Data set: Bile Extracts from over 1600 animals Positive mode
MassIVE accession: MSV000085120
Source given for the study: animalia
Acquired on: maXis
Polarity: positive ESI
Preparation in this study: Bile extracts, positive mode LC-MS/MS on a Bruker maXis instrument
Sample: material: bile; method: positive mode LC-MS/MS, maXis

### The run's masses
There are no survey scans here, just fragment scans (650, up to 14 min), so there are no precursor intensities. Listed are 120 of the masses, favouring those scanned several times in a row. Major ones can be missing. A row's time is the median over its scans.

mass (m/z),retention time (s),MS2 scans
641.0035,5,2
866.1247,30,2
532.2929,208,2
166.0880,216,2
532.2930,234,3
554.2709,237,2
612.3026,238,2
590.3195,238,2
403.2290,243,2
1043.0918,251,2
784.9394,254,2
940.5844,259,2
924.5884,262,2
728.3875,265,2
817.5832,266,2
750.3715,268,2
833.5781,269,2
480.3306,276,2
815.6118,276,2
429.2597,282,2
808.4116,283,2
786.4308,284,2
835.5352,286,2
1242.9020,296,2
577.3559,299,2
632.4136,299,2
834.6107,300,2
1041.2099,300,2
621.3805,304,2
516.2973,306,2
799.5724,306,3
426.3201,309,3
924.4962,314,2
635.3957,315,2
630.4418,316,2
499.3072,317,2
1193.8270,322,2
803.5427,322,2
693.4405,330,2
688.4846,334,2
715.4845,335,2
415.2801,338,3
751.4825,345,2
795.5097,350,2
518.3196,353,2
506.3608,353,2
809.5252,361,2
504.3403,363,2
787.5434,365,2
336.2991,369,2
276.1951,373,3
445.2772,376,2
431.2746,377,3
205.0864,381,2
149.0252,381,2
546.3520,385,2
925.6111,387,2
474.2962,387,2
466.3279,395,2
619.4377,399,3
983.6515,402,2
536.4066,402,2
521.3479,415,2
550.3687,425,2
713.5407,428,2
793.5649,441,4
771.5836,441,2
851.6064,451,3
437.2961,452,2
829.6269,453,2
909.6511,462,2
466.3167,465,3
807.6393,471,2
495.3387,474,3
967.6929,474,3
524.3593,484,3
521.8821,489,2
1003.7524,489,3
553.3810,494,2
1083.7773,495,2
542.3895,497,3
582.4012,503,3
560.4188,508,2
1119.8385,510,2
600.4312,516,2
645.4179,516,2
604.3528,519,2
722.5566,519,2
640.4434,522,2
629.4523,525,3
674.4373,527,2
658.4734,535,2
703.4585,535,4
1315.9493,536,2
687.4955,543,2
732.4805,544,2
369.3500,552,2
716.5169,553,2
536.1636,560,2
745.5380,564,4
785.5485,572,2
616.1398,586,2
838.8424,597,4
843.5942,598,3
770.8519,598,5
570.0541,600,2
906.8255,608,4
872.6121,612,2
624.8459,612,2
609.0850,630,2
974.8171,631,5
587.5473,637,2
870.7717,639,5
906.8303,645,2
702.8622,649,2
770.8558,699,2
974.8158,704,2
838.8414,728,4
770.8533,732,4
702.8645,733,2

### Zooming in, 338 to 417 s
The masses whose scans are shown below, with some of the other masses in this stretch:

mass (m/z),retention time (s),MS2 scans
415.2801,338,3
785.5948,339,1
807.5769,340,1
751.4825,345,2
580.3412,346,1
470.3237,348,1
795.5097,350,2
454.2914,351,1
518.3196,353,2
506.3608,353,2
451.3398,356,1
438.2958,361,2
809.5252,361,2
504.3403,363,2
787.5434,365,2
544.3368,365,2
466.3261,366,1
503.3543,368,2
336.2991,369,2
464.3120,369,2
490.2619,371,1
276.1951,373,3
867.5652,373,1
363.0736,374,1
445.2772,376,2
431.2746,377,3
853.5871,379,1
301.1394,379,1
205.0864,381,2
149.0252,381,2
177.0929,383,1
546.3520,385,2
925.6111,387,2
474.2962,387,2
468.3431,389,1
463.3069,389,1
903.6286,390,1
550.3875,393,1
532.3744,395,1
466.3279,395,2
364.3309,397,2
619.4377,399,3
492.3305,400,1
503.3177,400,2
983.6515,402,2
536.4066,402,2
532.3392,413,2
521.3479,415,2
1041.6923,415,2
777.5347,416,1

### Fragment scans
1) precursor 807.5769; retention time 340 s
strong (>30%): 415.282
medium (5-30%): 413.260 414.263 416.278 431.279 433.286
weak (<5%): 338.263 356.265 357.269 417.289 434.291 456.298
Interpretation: Composition C48H80NaO8+; not identified further. Class: Steroids and steroid derivatives.

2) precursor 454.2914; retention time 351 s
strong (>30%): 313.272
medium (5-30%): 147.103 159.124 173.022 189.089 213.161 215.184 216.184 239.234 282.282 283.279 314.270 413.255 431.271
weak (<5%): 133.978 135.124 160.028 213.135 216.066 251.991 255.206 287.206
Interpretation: Fragments are those of a lysophosphatidylethanolamine. Mass fits LPE 16:0, C21H44NO7P, as [M+H]+.
Annotated peaks: 147.103: C7H15O3+; 282.282: C18H36NO+; 313.272: C19H37O3+; 314.270: C18H36NO3+

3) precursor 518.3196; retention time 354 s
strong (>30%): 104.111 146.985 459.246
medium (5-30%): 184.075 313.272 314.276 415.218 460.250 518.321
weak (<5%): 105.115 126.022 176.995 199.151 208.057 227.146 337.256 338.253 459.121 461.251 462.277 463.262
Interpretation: [M+Na]+ of LPC 16:0, C24H50NO7P.
Annotated peaks: 146.985: C4H4O4P+; 313.272: C19H37O3+; 459.246: C21H41NaO7P+ loss of C3H9N; 518.321: C24H50NNaO7P+ precursor

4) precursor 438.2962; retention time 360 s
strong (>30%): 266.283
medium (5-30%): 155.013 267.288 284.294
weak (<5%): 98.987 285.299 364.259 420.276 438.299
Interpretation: Lipid LPE O-16:1 (C21H44NO6P, [M+H]+), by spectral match. Double-bond position and branching are not determined. (ether lysophosphatidylethanolamine).
Annotated peaks: 266.283: C18H36N+; 284.294: C18H38NO+; 364.259: C18H39NO4P+ loss of C3H6O2; 438.299: C21H45NO6P+ precursor

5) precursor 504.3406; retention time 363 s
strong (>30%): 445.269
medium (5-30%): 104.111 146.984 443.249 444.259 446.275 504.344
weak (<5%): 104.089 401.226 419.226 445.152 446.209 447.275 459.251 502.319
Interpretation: A weak lead: LPC O-16:0, C24H52NO6P, [M+Na]+.
Annotated peaks: 146.984: C4H4O4P+; 445.269: C21H43NaO6P+ loss of C3H9N; 504.344: C24H52NNaO6P+ precursor

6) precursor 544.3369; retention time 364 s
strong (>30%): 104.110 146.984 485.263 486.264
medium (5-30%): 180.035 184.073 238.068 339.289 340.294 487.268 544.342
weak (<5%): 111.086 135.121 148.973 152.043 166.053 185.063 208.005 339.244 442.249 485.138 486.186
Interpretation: Likely formula C26H52NO7P ([M+Na]+, ion C26H52NNaO7P+). Class: Glycerophospholipids.
Annotated peaks: 146.984: C4H4O4P+; 485.263: C23H43NaO7P+ loss of C3H9N; 544.342: C26H52NNaO7P+ precursor

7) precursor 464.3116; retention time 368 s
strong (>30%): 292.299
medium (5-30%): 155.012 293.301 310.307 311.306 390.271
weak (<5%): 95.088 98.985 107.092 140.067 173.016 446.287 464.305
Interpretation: Likely formula C23H46NO6P ([M+H]+, ion C23H47NO6P+). Class: Glycerophospholipids.
Ranked candidates for C23H46NO6P [M+H]+: CCCCCC=CCC=CCCCCCCCCNCCOP(=O)(O)OCC(O)CO (in silico) (14%); none of these (86%)
Annotated peaks: 98.985: H4O4P+; 292.299: C20H38N+

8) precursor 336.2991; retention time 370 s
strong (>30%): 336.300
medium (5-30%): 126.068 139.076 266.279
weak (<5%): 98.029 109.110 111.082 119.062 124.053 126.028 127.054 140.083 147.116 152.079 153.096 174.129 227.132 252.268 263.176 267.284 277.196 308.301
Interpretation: Tentative composition C20H38N3O+. This scan alone may not settle the call.

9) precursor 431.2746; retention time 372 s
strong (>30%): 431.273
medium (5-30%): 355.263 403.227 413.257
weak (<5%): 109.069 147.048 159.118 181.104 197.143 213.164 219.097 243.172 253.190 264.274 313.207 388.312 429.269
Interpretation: Tentative composition C24H40NaO5+. This scan alone may not settle the call.

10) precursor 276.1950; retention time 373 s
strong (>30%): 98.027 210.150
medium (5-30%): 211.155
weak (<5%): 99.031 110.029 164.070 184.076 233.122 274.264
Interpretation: Tentative composition C17H26NO2+.
Annotated peaks: 210.150: C12H20NO2+ loss of C5H6

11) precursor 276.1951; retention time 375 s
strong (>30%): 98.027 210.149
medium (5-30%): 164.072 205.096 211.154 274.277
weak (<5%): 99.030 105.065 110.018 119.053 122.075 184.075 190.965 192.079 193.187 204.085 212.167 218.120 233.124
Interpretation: Likely formula C17H25NO2 ([M+H]+, ion C17H26NO2+).
Ranked candidates for C17H25NO2 [M+H]+: N-Octyl bicycloheptene dicarboximide, CCCCC(CC)CN1C(=O)C2C3C=CC(C3)C2C1=O (13%); C#CC=CCC1CCC(CCC(O)=CO)C2CCCN12 (3%); none of these (84%)
Annotated peaks: 164.072: C9H10NO2+; 210.149: C12H20NO2+ loss of C5H6; 212.167: C12H22NO2+ loss of C5H4; 218.120: C13H16NO2+ loss of C4H10

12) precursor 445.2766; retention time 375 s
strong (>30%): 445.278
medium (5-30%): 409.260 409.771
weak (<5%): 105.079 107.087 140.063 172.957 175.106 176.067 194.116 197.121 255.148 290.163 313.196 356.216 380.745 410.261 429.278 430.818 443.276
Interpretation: Precursor loses 2 H2O to 409.260. Small ions: 107.087 C8H11+. No confident formula. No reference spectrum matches.

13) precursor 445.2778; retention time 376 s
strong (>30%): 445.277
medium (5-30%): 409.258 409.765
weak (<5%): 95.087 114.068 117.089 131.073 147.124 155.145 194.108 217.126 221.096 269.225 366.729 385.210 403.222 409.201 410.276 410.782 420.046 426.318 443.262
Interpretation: Precursor loses 2 H2O to 409.258. Small ions: 147.124 C5H15N4O+, 95.087 C7H11+. No confident formula. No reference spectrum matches.

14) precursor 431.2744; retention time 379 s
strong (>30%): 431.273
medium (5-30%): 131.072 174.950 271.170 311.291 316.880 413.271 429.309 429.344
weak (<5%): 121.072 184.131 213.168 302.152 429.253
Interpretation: Tentative composition C24H40NaO5+. This scan alone may not settle the call.

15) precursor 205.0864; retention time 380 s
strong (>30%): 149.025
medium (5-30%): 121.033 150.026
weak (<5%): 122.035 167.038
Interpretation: [M+H-H2O]+ of C12H14O4, probably Monobutyl phthalate, CCCCOC(=O)c1ccccc1C(=O)O. Class: Benzene and substituted derivatives. This scan alone may not settle the call.
Ranked candidates for C12H14O4 [M+H-H2O]+: Monobutyl phthalate, CCCCOC(=O)c1ccccc1C(=O)O (73%); none of these (27%)
Annotated peaks: 149.025: C8H5O3+ from *C(=O)c1ccccc1C(=O)O

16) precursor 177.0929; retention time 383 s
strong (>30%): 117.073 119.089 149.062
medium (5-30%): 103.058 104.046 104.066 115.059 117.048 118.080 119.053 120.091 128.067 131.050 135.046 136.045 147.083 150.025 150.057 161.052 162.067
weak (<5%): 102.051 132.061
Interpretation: Precursor loses C2H4 to 149.062, C3H6 to 135.046, C2H4O2 to 117.073. Formula candidates: C8H17O2S+ 0.44. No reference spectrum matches.

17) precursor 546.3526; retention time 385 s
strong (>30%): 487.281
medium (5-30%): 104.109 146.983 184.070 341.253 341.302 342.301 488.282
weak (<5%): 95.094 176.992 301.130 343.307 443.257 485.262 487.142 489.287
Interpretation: [M+Na]+ of C26H54NO7P. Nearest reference: LPC 18:0; the fit is partial. Class: lysophosphatidylcholine.
Annotated peaks: 176.992: C3H7NaO5P+; 341.302: C21H41O3+; 487.281: C23H45NaO7P+ loss of C3H9N

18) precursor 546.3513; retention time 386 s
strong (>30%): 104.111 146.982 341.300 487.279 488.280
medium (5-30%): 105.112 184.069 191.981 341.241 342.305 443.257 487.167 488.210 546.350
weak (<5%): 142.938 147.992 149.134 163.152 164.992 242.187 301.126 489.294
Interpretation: A weak lead: LPC 18:0, C26H54NO7P, [M+Na]+.
Annotated peaks: 146.982: C2H5NaO4P+; 164.992: C2H7NaO5P+; 443.257: C21H41NaO6P+; 487.279: C23H45NaO7P+ loss of C3H9N; 546.350: C26H54NNaO7P+ precursor

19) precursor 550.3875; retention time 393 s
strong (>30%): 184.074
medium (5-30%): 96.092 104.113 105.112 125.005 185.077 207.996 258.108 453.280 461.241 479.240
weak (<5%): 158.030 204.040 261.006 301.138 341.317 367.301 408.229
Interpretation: Likely formula C28H56NO7P ([M+H]+, ion C28H57NO7P+). Class: Glycerophospholipids.
Annotated peaks: 184.074: C5H15NO4P+; 258.108: C8H21NO6P+

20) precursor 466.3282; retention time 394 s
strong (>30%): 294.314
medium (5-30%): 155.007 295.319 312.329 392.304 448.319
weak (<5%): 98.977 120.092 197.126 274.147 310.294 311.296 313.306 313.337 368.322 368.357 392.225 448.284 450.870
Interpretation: Likely formula C23H48NO6P ([M+H]+, ion C23H49NO6P+). Class: Glycerophospholipids.
Ranked candidates for C23H48NO6P [M+H]+: CCCCCCCCC=CCCCCCCCCNCCOP(=O)(O)OCC(O)CO (in silico) (9%); none of these (91%)
Annotated peaks: 294.314: C20H40N+; 312.329: C20H42NO+; 448.319: C23H47NO5P+ loss of H2O

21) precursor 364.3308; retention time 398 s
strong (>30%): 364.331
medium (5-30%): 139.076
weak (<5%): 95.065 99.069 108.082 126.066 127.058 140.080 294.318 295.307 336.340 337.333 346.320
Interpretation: Precursor loses H2O to 346.320, CO to 336.340. Small ions: 108.082 C7H10N+. No confident formula. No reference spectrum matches.

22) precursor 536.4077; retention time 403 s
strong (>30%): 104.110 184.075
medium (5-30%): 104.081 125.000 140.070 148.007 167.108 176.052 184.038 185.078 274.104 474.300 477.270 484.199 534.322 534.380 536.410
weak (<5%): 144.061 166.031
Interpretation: Likely formula C28H58NO6P ([M+H]+, ion C28H59NO6P+). This scan alone may not settle the call.
Annotated peaks: 125.000: C2H6O4P+; 140.070: C7H10NO2+; 167.108: C10H15O2+; 536.410: C28H59NO6P+ precursor

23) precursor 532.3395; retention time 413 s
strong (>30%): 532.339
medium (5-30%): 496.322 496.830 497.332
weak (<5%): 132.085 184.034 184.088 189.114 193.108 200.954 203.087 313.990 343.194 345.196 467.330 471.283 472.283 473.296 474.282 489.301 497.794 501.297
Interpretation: Tentative composition C25H52NNaO7P+. Another ion of the same compound would help confirm this.

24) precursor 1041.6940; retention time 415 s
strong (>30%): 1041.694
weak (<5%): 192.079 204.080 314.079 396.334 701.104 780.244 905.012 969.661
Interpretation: Likely formula C25H52NO7P ([2M+Na]+, ion C50H104N2NaO14P2+). Another ion of the same compound would help confirm this.

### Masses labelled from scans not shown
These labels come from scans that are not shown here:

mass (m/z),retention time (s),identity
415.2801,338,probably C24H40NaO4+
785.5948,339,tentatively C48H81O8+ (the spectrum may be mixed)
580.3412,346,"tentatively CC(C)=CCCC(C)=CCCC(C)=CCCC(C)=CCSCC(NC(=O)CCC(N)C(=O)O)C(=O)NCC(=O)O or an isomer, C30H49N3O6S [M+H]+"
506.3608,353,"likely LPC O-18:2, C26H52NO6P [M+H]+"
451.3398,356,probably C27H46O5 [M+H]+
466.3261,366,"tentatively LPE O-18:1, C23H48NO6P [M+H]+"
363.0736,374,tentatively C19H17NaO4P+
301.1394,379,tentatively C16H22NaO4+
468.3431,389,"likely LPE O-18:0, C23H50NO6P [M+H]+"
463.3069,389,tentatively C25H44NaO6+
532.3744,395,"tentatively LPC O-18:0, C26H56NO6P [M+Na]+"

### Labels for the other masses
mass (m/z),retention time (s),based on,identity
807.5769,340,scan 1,C48H80NaO8+
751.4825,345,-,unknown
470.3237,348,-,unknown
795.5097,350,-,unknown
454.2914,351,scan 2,"LPE 16:0, C21H44NO7P [M+H]+"
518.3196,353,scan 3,"LPC 16:0, C24H50NO7P [M+Na]+"
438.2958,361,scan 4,"putatively LPE O-16:1, C21H44NO6P [M+H]+"
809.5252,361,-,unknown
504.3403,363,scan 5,"tentatively LPC O-16:0, C24H52NO6P [M+Na]+"
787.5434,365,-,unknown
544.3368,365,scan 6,probably C26H52NO7P [M+Na]+
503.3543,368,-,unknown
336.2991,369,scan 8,tentatively C20H38N3O+
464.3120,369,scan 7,probably C23H46NO6P [M+H]+
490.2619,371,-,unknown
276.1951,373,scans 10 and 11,probably C17H25NO2 [M+H]+
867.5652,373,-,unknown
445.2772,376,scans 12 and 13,unknown
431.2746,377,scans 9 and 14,tentatively C24H40NaO5+
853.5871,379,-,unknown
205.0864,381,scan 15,"likely Monobutyl phthalate, C12H14O4 [M+H-H2O]+, usually a lab contaminant"
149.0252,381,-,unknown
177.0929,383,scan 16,unknown
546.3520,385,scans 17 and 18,"tentatively LPC 18:0 or an isomer, C26H54NO7P [M+Na]+"
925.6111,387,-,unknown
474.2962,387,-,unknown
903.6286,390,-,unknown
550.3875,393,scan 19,probably C28H56NO7P [M+H]+
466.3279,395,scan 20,probably C23H48NO6P [M+H]+
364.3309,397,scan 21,unknown
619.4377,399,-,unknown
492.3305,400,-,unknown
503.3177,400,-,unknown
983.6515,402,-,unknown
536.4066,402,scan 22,probably C28H58NO6P [M+H]+
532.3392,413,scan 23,tentatively C25H52NNaO7P+
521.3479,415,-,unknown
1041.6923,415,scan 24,probably C25H52NO7P [2M+Na]+
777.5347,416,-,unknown